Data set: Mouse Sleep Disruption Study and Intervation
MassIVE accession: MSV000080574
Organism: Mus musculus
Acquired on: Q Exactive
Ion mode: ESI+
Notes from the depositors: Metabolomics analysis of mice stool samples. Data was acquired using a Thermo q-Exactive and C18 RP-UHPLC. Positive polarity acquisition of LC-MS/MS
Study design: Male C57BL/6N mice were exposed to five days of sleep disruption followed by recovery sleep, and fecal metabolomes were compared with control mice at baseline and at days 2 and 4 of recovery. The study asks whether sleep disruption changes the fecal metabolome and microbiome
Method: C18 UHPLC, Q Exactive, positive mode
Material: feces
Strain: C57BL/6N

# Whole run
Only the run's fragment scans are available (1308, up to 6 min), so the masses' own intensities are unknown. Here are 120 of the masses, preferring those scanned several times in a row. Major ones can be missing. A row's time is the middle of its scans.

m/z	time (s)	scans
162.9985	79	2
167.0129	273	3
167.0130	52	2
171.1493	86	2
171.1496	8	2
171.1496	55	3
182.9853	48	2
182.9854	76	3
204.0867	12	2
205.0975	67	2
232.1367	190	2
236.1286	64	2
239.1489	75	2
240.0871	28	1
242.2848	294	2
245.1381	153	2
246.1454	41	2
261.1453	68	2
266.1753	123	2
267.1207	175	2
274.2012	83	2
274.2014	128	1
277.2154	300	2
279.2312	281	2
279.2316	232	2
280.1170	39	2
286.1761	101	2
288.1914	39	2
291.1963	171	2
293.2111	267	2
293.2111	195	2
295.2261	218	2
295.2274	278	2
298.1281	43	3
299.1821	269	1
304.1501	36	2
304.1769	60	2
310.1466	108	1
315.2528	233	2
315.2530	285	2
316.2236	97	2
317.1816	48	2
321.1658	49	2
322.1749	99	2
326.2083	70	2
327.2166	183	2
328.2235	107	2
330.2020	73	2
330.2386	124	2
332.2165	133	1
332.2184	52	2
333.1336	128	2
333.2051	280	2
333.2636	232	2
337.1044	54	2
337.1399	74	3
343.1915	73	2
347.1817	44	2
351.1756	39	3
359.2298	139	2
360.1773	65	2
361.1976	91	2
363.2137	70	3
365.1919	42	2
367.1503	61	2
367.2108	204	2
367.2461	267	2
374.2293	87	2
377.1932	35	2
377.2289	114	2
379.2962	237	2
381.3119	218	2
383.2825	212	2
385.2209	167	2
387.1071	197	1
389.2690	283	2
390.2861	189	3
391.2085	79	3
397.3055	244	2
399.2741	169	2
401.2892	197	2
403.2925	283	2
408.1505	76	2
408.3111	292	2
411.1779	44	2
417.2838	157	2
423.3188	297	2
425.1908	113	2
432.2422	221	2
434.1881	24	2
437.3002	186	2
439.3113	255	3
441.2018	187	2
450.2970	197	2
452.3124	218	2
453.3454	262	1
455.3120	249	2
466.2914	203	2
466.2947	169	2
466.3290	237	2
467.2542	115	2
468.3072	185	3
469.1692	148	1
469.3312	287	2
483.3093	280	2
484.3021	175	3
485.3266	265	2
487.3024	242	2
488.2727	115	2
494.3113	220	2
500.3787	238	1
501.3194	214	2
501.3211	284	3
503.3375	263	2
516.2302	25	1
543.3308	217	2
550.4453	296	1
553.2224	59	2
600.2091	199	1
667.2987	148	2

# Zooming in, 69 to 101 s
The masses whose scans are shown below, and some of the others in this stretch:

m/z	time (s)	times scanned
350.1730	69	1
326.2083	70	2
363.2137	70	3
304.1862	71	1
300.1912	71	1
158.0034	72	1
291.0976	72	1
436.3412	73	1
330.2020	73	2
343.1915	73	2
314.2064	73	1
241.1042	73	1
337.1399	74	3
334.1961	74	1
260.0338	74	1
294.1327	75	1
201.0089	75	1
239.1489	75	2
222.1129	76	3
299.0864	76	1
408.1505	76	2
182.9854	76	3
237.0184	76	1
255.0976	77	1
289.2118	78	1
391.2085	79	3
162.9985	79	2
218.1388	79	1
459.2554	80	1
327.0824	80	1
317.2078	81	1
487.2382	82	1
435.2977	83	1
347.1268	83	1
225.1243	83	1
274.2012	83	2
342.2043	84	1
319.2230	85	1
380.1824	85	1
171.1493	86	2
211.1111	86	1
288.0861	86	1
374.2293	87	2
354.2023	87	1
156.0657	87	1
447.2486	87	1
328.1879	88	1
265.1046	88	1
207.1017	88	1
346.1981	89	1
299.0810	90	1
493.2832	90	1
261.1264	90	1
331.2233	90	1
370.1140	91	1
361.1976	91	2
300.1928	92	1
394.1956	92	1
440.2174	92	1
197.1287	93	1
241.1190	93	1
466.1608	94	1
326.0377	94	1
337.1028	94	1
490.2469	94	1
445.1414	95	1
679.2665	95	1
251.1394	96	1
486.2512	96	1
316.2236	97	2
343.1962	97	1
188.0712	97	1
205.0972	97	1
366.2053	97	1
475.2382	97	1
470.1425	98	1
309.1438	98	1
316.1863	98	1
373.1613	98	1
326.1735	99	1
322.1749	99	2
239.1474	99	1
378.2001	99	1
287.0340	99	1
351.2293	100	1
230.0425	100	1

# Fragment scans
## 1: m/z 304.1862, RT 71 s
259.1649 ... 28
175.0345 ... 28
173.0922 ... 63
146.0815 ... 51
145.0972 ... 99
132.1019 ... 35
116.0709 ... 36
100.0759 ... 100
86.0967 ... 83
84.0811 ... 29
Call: Ion C13H26N3O5+, likely [M+H]+ of C13H25N3O5; structure open. (p = 0.96).
Fragment ions:
  259.1649 C12H23N2O4+ loss of CH3NO
  175.0345 C5H7N2O5+
  173.0922 C7H13N2O3+
  146.0815 C6H12NO3+
  145.0972 C6H13N2O2+
  132.1019 C6H14NO2+
  116.0709 C5H10NO2+
  100.0759 C5H10NO+
  86.0967 C5H12N+
  84.0811 C5H10N+

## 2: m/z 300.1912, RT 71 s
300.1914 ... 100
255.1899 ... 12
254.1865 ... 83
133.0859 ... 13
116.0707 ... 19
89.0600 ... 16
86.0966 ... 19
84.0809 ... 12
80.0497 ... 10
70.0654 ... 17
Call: Ion C14H26N3O4+, likely [M+H]+ of C14H25N3O4; structure open. (p = 0.94).
Fragment ions:
  300.1914 precursor
  254.1865 C13H24N3O2+ loss of CH2O2
  116.0707 C5H10NO2+
  86.0966 C5H12N+
  84.0809 C5H10N+
  80.0497 C5H6N+
  70.0654 C4H8N+

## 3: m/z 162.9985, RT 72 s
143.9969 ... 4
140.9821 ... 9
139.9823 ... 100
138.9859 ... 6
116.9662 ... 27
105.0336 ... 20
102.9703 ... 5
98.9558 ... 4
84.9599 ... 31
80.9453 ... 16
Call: Likely inorganic or metal-containing ion. (p = 0.80)

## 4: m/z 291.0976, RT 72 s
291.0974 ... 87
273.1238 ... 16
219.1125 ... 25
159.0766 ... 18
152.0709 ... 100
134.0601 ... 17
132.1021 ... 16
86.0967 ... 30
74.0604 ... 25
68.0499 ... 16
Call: Best ion formula, uncertain: C14H15N2O5+. (p = 0.53).
Fragment ions:
  291.0974 precursor
  219.1125 C12H15N2O2+ loss of C2O3
  159.0766 C6H11N2O3+
  152.0709 C8H10NO2+
  134.0601 C8H8NO+
  74.0604 C3H8NO+
  68.0499 C4H6N+

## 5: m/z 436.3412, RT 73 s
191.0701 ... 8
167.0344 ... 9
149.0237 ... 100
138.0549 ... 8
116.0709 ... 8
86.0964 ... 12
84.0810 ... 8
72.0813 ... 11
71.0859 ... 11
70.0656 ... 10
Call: Ion C26H46NO4+, likely [M+NH4]+ of C26H42O4; structure open. (p = 0.96).
Fragment ions:
  191.0701 C11H11O3+
  167.0344 C8H7O4+
  149.0237 C8H5O3+
  71.0859 C5H11+

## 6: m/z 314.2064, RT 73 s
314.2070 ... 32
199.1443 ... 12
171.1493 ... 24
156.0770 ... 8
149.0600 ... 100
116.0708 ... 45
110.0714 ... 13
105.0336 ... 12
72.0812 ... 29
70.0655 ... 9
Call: Ion C15H28N3O4+, likely [M+H]+ of C15H27N3O4; structure open. (p = 0.98).
Fragment ions:
  314.2070 precursor
  199.1443 C10H19N2O2+
  171.1493 C9H19N2O+
  156.0770 C6H10N3O2+
  149.0600 C9H9O2+
  116.0708 C5H10NO2+
  110.0714 C5H8N3+
  105.0336 C7H5O+
  72.0812 C4H10N+
  70.0655 C4H8N+
Ranked candidates for C15H27N3O4 [M+H]+:
  Val-Val-Pro, CC(C)C(N)C(=O)NC(C(=O)N1CCCC1C(=O)O)C(C)C (0.28)
  none of these (0.72)

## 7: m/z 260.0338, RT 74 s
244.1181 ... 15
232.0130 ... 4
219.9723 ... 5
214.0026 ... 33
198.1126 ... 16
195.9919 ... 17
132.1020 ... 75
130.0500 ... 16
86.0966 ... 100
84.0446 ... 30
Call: Fragments with one fitting formula: 130.0500 C5H8NO3+, 84.0446 C4H6NO+. Often a marker: 84.0446 (glutamate or glutamine fragment); isomers are possible.

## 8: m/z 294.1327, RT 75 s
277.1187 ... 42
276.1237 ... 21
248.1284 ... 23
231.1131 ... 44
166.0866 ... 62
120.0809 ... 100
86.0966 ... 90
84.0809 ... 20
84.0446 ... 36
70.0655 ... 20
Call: Ion formula C15H20NO5+; adduct and structure open. (p = 0.99).
Fragment ions:
  276.1237 C15H18NO4+ loss of H2O
  248.1284 C14H18NO3+ loss of CH2O2
  166.0866 C9H12NO2+
  120.0809 C8H10N+
  86.0966 C5H12N+
  84.0809 C5H10N+
  84.0446 C4H6NO+
  70.0655 C4H8N+

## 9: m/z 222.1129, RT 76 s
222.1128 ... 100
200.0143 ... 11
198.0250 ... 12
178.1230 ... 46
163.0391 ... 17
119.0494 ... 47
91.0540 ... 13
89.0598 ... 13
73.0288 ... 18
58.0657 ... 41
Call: Ion formula C12H16NO3+; adduct and structure open. (p = 1.00).
Fragment ions:
  222.1128 precursor
  178.1230 C11H16NO+ loss of CO2
  163.0391 C9H7O3+ loss of C3H9N
  119.0494 C8H7O+
  91.0540 C7H7+
  73.0288 C3H5O2+
  58.0657 C3H8N+
Ranked candidates for C12H16NO3 [M]+:
  C[N+](C)(C)CC(=O)c1ccc(C(=O)O)cc1 (in silico) (0.09)
  C[N+](C)(C)C(C(=O)O)C(=O)c1ccccc1 (in silico) (0.07)
  none of these (0.84)

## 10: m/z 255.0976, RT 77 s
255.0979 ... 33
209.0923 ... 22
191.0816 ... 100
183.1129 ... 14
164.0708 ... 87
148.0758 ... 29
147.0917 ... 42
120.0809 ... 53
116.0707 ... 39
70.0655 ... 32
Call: Ion formula C11H15N2O5+; adduct and structure open. (p = 0.99).
Fragment ions:
  255.0979 precursor
  209.0923 C10H13N2O3+ loss of CH2O2
  191.0816 C10H11N2O2+ loss of CH2O2 + H2O
  183.1129 C9H15N2O2+ loss of C2O3
  164.0708 C9H10NO2+ loss of C2H5NO3
  148.0758 C9H10NO+
  147.0917 C9H11N2+
  120.0809 C8H10N+
  116.0707 C5H10NO2+
  70.0655 C4H8N+

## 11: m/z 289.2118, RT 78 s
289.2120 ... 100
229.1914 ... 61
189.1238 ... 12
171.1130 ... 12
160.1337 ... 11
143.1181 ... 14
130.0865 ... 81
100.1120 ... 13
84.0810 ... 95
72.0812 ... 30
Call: Ion C14H29N2O4+, likely [M+H]+ of C14H28N2O4; structure open. (p = 0.96). Likely class: Carboxylic acids and derivatives.
Fragment ions:
  289.2120 precursor
  229.1914 C12H25N2O2+ loss of C2H4O2
  189.1238 C8H17N2O3+
  171.1130 C8H15N2O2+
  160.1337 C8H18NO2+
  143.1181 C7H15N2O+
  130.0865 C6H12NO2+
  100.1120 C6H14N+
  84.0810 C5H10N+
  72.0812 C4H10N+

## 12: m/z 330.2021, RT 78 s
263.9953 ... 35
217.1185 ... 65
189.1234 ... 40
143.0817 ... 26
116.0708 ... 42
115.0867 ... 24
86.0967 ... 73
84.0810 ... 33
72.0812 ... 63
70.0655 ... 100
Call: Best ion formula, uncertain: C15H28N3O5+. (p = 0.78).
Fragment ions:
  217.1185 C9H17N2O4+
  189.1234 C8H17N2O3+
  143.0817 C6H11N2O2+
  116.0708 C5H10NO2+
  115.0867 C5H11N2O+
  86.0967 C5H12N+
  84.0810 C5H10N+
  72.0812 C4H10N+
  70.0655 C4H8N+
Ranked candidates for C15H27N3O5 [M+H]+:
  Ile-Pro-Thr, CCC(C)C(N)C(=O)N1CCCC1C(=O)NC(C(=O)O)C(C)O (0.07)
  Leu-Pro-Thr, CC(C)CC(N)C(=O)N1CCCC1C(=O)NC(C(=O)O)C(C)O (0.03)
  none of these (0.90)

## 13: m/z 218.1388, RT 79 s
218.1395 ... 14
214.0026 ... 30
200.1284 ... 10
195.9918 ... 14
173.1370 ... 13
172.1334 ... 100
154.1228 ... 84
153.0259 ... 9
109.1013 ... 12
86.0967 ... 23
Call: Ion formula C10H20NO4+; adduct and structure open. (p = 1.00). Likely class: Carboxylic acids and derivatives.
Fragment ions:
  218.1395 precursor
  200.1284 C10H18NO3+ loss of H2O
  172.1334 C9H18NO2+ loss of CH2O2
  154.1228 C9H16NO+ loss of CH2O2 + H2O
  109.1013 C8H13+
  86.0967 C5H12N+

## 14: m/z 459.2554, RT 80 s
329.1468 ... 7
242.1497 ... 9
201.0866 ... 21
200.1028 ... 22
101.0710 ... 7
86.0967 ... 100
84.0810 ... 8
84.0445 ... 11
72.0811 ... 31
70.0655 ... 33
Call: Ion C19H35N6O7+, likely [M+H]+ of C19H34N6O7; structure open. (p = 0.94).
Fragment ions:
  329.1468 C13H21N4O6+
  242.1497 C11H20N3O3+
  201.0866 C8H13N2O4+
  200.1028 C8H14N3O3+
  101.0710 C4H9N2O+
  86.0967 C5H12N+
  84.0810 C5H10N+
  84.0445 C4H6NO+
  72.0811 C4H10N+
  70.0655 C4H8N+
Ranked candidates for C19H34N6O7 [M+H]+:
  CCC(C)C(N)C(=O)NC(CCC(N)=O)C(=O)NC(CCC(N)=O)C(=O)NC(C)C(=O)O (in silico) (0.09)
  CC(C)CC(N)C(=O)NC(CCC(N)=O)C(=O)NC(CCC(N)=O)C(=O)NC(C)C(=O)O (in silico) (0.04)
  none of these (0.87)

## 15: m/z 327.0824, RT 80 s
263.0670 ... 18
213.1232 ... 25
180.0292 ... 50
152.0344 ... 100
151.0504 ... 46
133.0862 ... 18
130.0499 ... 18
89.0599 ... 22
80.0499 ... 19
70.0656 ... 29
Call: Ion C13H15N2O8+, likely [M+H]+ of C13H14N2O8; structure open. (p = 0.96). Likely class: Carboxylic acids and derivatives.
Fragment ions:
  263.0670 C12H11N2O5+ loss of CH2O2 + H2O
  180.0292 C8H6NO4+
  152.0344 C7H6NO3+
  151.0504 C7H7N2O2+
  130.0499 C5H8NO3+
  89.0599 C4H9O2+
  80.0499 C5H6N+
  70.0656 C4H8N+

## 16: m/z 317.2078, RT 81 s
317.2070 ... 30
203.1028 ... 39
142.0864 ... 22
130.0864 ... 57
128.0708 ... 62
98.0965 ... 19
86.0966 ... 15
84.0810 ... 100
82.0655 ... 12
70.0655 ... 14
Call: Ion C15H29N2O5+, likely [M+H]+ of C15H28N2O5; structure open. (p = 0.86).
Fragment ions:
  317.2070 precursor
  203.1028 C8H15N2O4+
  142.0864 C7H12NO2+
  130.0864 C6H12NO2+
  128.0708 C6H10NO2+
  98.0965 C6H12N+
  86.0966 C5H12N+
  84.0810 C5H10N+
  82.0655 C5H8N+
  70.0655 C4H8N+

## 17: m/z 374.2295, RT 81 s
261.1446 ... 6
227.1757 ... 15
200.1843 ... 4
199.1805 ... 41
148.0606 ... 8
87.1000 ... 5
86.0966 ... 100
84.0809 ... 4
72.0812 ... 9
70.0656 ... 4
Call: [M+H]+ of C17H31N3O6; a weak lead is Ile-Ile-Glu, CCC(C)C(N)C(=O)NC(C(=O)NC(CCC(=O)O)C(=O)O)C(C)CC or something close to it. (p = 0.51).
Fragment ions:
  261.1446 C11H21N2O5+
  227.1757 C12H23N2O2+
  199.1805 C11H23N2O+
  148.0606 C5H10NO4+
  86.0966 C5H12N+
  72.0812 C4H10N+
  70.0656 C4H8N+
Ranked candidates for C17H31N3O6 [M+H]+:
  Ile-Ile-Glu, CCC(C)C(N)C(=O)NC(C(=O)NC(CCC(=O)O)C(=O)O)C(C)CC (0.17)
  Leu-Leu-Glu, CC(C)CC(N)C(=O)NC(CC(C)C)C(=O)NC(CCC(=O)O)C(=O)O (0.10)
  Ile-Leu-Glu, CCC(C)C(N)C(=O)NC(CC(C)C)C(=O)NC(CCC(=O)O)C(=O)O (0.07)
  Leu-Ile-Glu, CCC(C)C(NC(=O)C(N)CC(C)C)C(=O)NC(CCC(=O)O)C(=O)O (0.05)
  none of these (0.61)

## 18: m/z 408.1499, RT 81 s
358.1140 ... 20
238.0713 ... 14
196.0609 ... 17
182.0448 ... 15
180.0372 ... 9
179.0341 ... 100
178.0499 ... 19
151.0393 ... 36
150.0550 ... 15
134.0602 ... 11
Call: Ion C16H26NO11+, likely [M+H]+ of C16H25NO11; structure open. (p = 0.91). Likely class: Organooxygen compounds.
Fragment ions:
  358.1140 C15H20NO9+
  196.0609 C9H10NO4+
  182.0448 C8H8NO4+
  179.0341 C9H7O4+
  178.0499 C9H8NO3+
  151.0393 C8H7O3+
  150.0550 C8H8NO2+
  134.0602 C8H8NO+
Ranked candidates for C16H25NO11 [M+H]+:
  COC1(C(=O)O)CC(O)C(NC(C)=O)C(C(OC(C)=O)C(O)COC(C)=O)O1 (in silico) (0.07)
  COC1(C(=O)O)CC(OC(C)=O)C(NC(C)=O)C(C(O)C(O)COC(C)=O)O1 (0.03)
  none of these (0.90)

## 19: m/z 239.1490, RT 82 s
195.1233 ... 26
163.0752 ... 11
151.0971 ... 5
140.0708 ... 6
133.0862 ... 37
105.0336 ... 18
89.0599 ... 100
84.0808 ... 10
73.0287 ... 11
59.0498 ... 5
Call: Fragments with one fitting formula: 89.0599 C4H9O2+, 84.0808 C5H10N+, 59.0498 C3H7O+. Often a marker: 89.0599 (polyethylene glycol unit); isomers are possible.

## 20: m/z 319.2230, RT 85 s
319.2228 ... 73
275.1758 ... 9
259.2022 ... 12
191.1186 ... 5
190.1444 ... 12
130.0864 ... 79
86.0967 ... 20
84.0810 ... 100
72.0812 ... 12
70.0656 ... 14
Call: Ion C15H31N2O5+, likely [M+H]+ of C15H30N2O5; structure open. (p = 0.98).
Fragment ions:
  319.2228 precursor
  259.2022 C13H27N2O3+ loss of C2H4O2
  190.1444 C9H20NO3+
  130.0864 C6H12NO2+
  86.0967 C5H12N+
  84.0810 C5H10N+
  72.0812 C4H10N+
  70.0656 C4H8N+

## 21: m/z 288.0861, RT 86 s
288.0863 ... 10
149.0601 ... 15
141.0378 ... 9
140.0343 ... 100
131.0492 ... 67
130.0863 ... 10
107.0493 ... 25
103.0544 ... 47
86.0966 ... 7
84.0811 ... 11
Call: Ion C15H14NO5+, likely [M+H]+ of C15H13NO5; structure open. (p = 0.98).
Fragment ions:
  288.0863 precursor
  149.0601 C9H9O2+
  140.0343 C6H6NO3+
  131.0492 C9H7O+
  107.0493 C7H7O+
  103.0544 C8H7+
Ranked candidates for C15H13NO5 [M+H]+:
  O=C(OC(Cc1ccccc1)C(=O)O)c1cccnc1O (in silico) (0.17)
  O=C(O)c1ccc(=O)n(C(Cc2ccccc2)C(=O)O)c1 (0.10)
  none of these (0.73)

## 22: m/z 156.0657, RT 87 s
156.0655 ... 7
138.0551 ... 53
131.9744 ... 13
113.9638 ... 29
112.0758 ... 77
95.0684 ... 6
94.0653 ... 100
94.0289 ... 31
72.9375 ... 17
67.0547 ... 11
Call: Ion formula C7H10NO3+; adduct and structure open. (p = 1.00).
Fragment ions:
  156.0655 precursor
  138.0551 C7H8NO2+ loss of H2O
  112.0758 C6H10NO+ loss of CO2
  94.0653 C6H8N+ loss of CH2O3
  94.0289 C5H4NO+ loss of C2H6O2
  67.0547 C5H7+ loss of C2H3NO3

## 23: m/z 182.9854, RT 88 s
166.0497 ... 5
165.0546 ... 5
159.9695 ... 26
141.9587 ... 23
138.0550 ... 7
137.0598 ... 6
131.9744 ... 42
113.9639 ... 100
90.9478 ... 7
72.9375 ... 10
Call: Likely inorganic or metal-containing ion. (p = 0.80)

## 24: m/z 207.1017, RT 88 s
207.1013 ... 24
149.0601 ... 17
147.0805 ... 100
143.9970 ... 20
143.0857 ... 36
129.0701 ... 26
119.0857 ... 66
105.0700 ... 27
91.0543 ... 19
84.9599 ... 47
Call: Ion formula C12H15O3+; adduct and structure open. (p = 1.00).
Fragment ions:
  207.1013 precursor
  149.0601 C9H9O2+ loss of C3H6O
  147.0805 C10H11O+ loss of C2H4O2
  143.0857 C11H11+ loss of CH2O2 + H2O
  129.0701 C10H9+ loss of C2H6O3
  119.0857 C9H11+ loss of C3H4O3
  105.0700 C8H9+
  91.0543 C7H7+
Ranked candidates for C12H14O3 [M+H]+:
  CC(=O)C=CC=CC=CC1CCC(=O)O1 (in silico) (0.06)
  1,5,5a,6,7,8a,9,9a-octahydroazuleno[6,7-b]furan-2,8-dione, O=C1CC2CC3C(=O)CCC3CC=C2O1 (0.06)
  none of these (0.88)

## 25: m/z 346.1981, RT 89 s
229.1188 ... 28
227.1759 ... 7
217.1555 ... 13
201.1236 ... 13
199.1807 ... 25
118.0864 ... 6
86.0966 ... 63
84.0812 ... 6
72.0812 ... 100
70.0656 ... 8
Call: Ion C15H28N3O6+, likely [M+H]+ of C15H27N3O6; structure open. (p = 1.00).
Fragment ions:
  229.1188 C10H17N2O4+
  227.1759 C12H23N2O2+
  217.1555 C10H21N2O3+
  201.1236 C9H17N2O3+
  199.1807 C11H23N2O+
  118.0864 C5H12NO2+
  86.0966 C5H12N+
  84.0812 C5H10N+
  72.0812 C4H10N+
  70.0656 C4H8N+

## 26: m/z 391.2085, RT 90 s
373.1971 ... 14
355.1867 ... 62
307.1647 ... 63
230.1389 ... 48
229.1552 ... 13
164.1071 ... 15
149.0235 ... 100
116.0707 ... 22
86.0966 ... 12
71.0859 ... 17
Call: Ion C17H31N2O8+, likely [M+H]+ of C17H30N2O8; structure open. A better scan would help confirm this. (p = 0.91).
Fragment ions:
  373.1971 C17H29N2O7+ loss of H2O
  355.1867 C17H27N2O6+ loss of 2 H2O
  307.1647 C16H23N2O4+
  230.1389 C11H20NO4+
  229.1552 C11H21N2O3+
  164.1071 C10H14NO+
  149.0235 C8H5O3+
  116.0707 C5H10NO2+
  86.0966 C5H12N+
  71.0859 C5H11+
Ranked candidates for C17H30N2O8 [M+H]+:
  CC(C)CC(NCC(=O)C(O)C(O)C(O)CO)C(=O)N1CCCC1C(=O)O (in silico) (0.13)
  none of these (0.87)

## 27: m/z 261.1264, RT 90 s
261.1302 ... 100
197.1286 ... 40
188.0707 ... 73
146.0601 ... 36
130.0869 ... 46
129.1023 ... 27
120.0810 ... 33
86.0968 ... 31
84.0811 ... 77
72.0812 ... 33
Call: Fragments with one fitting formula: 130.0869 C6H12NO2+, 86.0968 C5H12N+, 84.0811 C5H10N+, 72.0812 C4H10N+. Often a marker: 86.0968 (leucine or isoleucine immonium), 84.0811 (lysine or pipecolate immonium); isomers are possible.

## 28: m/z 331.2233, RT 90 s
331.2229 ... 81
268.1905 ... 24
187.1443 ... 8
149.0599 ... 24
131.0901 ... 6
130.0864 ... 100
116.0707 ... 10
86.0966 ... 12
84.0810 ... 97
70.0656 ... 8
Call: Ion C16H31N2O5+, likely [M+H]+ of C16H30N2O5; structure open. (p = 0.94).
Fragment ions:
  331.2229 precursor
  268.1905 C15H26NO3+ loss of CH5NO2
  187.1443 C9H19N2O2+
  149.0599 C9H9O2+
  130.0864 C6H12NO2+
  116.0707 C5H10NO2+
  86.0966 C5H12N+
  84.0810 C5H10N+
  70.0656 C4H8N+
Ranked candidates for C16H30N2O5 [M+H]+:
  NC(CCCCNC(=O)CCCCCCCCC(=O)O)C(=O)O (in silico) (0.12)
  NCCCCC(NC(=O)CCCCCCCCC(=O)O)C(=O)O (in silico) (0.07)
  none of these (0.81)

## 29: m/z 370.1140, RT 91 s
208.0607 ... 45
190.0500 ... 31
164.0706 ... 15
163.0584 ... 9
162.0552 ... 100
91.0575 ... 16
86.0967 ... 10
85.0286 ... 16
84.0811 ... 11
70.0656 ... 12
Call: Ion C16H20NO9+, likely [M+H]+ of C16H19NO9; structure open. (p = 0.96).
Fragment ions:
  208.0607 C10H10NO4+
  190.0500 C10H8NO3+
  164.0706 C9H10NO2+
  162.0552 C9H8NO2+
  86.0967 C5H12N+
  85.0286 C4H5O2+
  84.0811 C5H10N+
  70.0656 C4H8N+
Ranked candidates for C16H19NO9 [M+H]+:
  7-hydroxy-2-oxindole-3-acetic acid beta-glucoside, O=C(O)CC1C(=O)Nc2c(OC3OC(CO)C(O)C(O)C3O)cccc21 (0.21)
  none of these (0.79)

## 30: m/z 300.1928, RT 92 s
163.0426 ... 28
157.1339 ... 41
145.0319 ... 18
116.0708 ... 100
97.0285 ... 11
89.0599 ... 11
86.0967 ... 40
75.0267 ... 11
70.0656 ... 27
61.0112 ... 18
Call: Ion C14H26N3O4+, likely [M+H]+ of C14H25N3O4; structure open. (p = 0.96).
Fragment ions:
  157.1339 C8H17N2O+
  116.0708 C5H10NO2+
  97.0285 C5H5O2+
  86.0967 C5H12N+
  70.0656 C4H8N+
Ranked candidates for C14H25N3O4 [M+H]+:
  Ala-Ile-Pro, CCC(C)C(NC(=O)C(C)N)C(=O)N1CCCC1C(=O)O (0.34)
  Ala-Leu-Pro, CC(C)CC(NC(=O)C(C)N)C(=O)N1CCCC1C(=O)O (0.09)
  Leu-Ala-Pro, CC(C)CC(N)C(=O)NC(C)C(=O)N1CCCC1C(=O)O (0.04)
  none of these (0.53)

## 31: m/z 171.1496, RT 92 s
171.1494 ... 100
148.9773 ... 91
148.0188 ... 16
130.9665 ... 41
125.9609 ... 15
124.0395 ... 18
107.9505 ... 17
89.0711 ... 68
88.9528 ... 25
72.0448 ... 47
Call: Ion C9H19N2O+, likely [M+H]+ of C9H18N2O; structure open. Some main peaks are unassigned, so the spectrum may be mixed.

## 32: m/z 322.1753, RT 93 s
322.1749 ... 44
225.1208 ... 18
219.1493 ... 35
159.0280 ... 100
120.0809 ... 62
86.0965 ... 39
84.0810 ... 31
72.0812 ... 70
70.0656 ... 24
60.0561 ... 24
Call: [M+H]+ of C16H23N3O4; a weak lead is Val-Phe-Gly, CC(C)C(N)C(=O)NC(Cc1ccccc1)C(=O)NCC(=O)O or something close to it. A better scan would help confirm this. (p = 0.52).
Fragment ions:
  322.1749 precursor
  219.1493 C13H19N2O+
  159.0280 C4H5N3O4+•
  120.0809 C8H10N+
  86.0965 C5H12N+
  84.0810 C5H10N+
  72.0812 C4H10N+
  70.0656 C4H8N+

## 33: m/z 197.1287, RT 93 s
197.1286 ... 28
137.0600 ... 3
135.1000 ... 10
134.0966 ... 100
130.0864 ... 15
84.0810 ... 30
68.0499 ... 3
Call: Ion formula C10H17N2O2+; adduct and structure open. (p = 1.00).
Fragment ions:
  197.1286 precursor
  134.0966 C9H12N+ loss of CH5NO2
  130.0864 C6H12NO2+ loss of C4H5N
  84.0810 C5H10N+

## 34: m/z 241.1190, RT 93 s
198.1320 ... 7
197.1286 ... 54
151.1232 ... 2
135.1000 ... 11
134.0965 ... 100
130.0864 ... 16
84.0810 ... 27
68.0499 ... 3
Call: Ion C11H17N2O4+, likely [M+H]+ of C11H16N2O4; structure open. (p = 0.91).
Fragment ions:
  197.1286 C10H17N2O2+ loss of CO2
  134.0965 C9H12N+
  130.0864 C6H12NO2+
  84.0810 C5H10N+
Ranked candidates for C11H16N2O4 [M+H]+:
  NC(CCCCn1cccc1C(=O)O)C(=O)O (in silico) (0.12)
  none of these (0.88)

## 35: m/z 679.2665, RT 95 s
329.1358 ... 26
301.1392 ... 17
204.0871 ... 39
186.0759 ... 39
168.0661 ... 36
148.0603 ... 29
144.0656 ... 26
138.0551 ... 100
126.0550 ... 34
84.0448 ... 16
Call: Putatively (NAG)(anNAM)-Ae (C27H42N4O16, [M+H]+): CC(=O)NC1C(OC2C3COC(O3)C(NC(C)=O)C2OC(C)C(=O)NC(C)C(=O)NC(CCC(=O)O)C(=O)O)OC(CO)C(O)C1O.
Fragment ions:
  329.1358 C14H21N2O7+
  301.1392 C13H21N2O6+
  204.0871 C8H14NO5+ HexNAc oxonium
  186.0759 C8H12NO4+
  168.0661 C8H10NO3+
  148.0603 C5H10NO4+ (*NC(CCC(=O)O)C(=O)O)
  144.0656 C6H10NO3+
  138.0551 C7H8NO2+
  126.0550 C6H8NO2+
  84.0448 C4H6NO+

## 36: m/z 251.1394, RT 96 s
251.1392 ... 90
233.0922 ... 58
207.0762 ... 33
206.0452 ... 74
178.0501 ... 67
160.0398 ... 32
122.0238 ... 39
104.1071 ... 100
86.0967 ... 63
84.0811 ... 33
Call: Best ion formula, uncertain: C13H19N2O3+. A better scan would help confirm this. (p = 0.79).
Fragment ions:
  251.1392 precursor
  207.0762 C10H11N2O3+ loss of C3H8
  178.0501 C9H8NO3+ loss of C4H11N
  122.0238 C6H4NO2+
  104.1071 C5H14NO+
  86.0967 C5H12N+
  84.0811 C5H10N+

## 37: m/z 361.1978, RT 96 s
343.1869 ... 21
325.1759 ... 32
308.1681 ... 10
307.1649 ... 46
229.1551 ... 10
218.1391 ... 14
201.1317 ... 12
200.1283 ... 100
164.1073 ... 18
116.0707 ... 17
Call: Ion C16H29N2O7+, likely [M+H]+ of C16H28N2O7; structure open. (p = 0.78). Likely class: Carboxylic acids and derivatives.
Fragment ions:
  343.1869 C16H27N2O6+ loss of H2O
  325.1759 C16H25N2O5+ loss of 2 H2O
  307.1649 C16H23N2O4+ loss of 3 H2O
  229.1551 C11H21N2O3+
  218.1391 C10H20NO4+
  200.1283 C10H18NO3+
  164.1073 C10H14NO+
  116.0707 C5H10NO2+

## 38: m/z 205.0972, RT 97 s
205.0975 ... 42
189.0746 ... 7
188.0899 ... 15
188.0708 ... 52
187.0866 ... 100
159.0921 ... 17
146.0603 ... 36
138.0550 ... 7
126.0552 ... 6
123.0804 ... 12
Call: Ion formula C11H13N2O2+; adduct and structure open. (p = 1.00).
Fragment ions:
  205.0975 precursor
  188.0708 C11H10NO2+ loss of NH3
  187.0866 C11H11N2O+ loss of H2O
  159.0921 C10H11N2+ loss of CH2O2
  146.0603 C9H8NO+ loss of C2H5NO
  138.0550 C7H8NO2+ loss of C4H5N
  126.0552 C6H8NO2+ loss of C5H5N
  123.0804 C8H11O+ loss of C3H2N2O

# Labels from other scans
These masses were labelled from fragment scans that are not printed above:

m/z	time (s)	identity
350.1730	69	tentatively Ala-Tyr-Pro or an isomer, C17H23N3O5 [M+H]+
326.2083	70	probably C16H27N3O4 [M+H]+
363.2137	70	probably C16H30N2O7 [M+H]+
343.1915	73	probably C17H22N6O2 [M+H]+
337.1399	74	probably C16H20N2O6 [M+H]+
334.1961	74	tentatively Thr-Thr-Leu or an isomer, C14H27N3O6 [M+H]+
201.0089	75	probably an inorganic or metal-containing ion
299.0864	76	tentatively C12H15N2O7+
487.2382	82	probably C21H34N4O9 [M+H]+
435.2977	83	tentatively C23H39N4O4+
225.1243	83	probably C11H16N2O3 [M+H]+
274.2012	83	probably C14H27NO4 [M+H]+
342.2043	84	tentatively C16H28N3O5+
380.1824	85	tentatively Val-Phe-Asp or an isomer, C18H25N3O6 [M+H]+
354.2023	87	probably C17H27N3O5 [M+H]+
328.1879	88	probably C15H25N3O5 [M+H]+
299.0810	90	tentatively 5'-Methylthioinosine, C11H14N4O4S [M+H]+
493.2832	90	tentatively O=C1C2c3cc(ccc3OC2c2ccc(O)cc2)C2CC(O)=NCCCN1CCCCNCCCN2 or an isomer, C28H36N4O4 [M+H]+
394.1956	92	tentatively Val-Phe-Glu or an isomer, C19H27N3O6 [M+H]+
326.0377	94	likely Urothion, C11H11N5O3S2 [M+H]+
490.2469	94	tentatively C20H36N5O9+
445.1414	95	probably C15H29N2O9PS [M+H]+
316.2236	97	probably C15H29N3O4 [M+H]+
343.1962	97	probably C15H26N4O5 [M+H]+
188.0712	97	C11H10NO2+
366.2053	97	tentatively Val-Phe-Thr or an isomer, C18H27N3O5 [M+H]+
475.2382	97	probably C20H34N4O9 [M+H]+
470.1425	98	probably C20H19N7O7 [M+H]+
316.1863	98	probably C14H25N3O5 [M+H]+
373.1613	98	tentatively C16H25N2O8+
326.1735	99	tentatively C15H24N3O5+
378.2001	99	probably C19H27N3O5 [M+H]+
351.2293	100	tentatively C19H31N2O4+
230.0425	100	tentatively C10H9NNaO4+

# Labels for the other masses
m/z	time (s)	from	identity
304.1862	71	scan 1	probably C13H25N3O5 [M+H]+
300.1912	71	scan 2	probably C14H25N3O4 [M+H]+
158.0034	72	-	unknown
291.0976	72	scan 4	tentatively C14H15N2O5+
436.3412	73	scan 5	probably C26H42O4 [M+NH4]+
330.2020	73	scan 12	tentatively C15H28N3O5+
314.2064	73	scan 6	probably C15H27N3O4 [M+H]+
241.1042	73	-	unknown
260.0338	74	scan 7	unknown
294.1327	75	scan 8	C15H20NO5+
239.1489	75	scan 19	unknown
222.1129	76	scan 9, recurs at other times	C12H16NO3+ (perhaps background, or a peak's tail)
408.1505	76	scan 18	probably C16H25NO11 [M+H]+
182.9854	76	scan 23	probably an inorganic or metal-containing ion
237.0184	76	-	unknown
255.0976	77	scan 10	C11H15N2O5+
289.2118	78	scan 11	probably C14H28N2O4 [M+H]+
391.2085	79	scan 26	probably C17H30N2O8 [M+H]+
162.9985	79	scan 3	probably an inorganic or metal-containing ion
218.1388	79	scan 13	C10H20NO4+
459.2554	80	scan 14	probably C19H34N6O7 [M+H]+
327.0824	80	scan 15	probably C13H14N2O8 [M+H]+
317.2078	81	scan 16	probably C15H28N2O5 [M+H]+
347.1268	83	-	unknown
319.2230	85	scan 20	probably C15H30N2O5 [M+H]+
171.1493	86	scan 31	probably C9H18N2O [M+H]+ (the spectrum may be mixed)
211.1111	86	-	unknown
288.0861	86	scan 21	probably C15H13NO5 [M+H]+
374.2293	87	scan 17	tentatively Ile-Ile-Glu or an isomer, C17H31N3O6 [M+H]+
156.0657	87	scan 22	C7H10NO3+
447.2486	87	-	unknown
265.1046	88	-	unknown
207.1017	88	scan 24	C12H15O3+
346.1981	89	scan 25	probably C15H27N3O6 [M+H]+
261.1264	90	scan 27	unknown
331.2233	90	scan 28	probably C16H30N2O5 [M+H]+
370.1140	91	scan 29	probably C16H19NO9 [M+H]+
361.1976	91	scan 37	probably C16H28N2O7 [M+H]+
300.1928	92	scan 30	probably C14H25N3O4 [M+H]+
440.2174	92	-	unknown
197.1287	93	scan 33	C10H17N2O2+
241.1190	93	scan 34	probably C11H16N2O4 [M+H]+
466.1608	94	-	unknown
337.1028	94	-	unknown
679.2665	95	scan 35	putatively (NAG)(anNAM)-Ae, C27H42N4O16 [M+H]+
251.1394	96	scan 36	tentatively C13H19N2O3+
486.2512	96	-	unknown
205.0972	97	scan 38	C11H13N2O2+
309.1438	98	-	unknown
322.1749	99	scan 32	tentatively Val-Phe-Gly or an isomer, C16H23N3O4 [M+H]+
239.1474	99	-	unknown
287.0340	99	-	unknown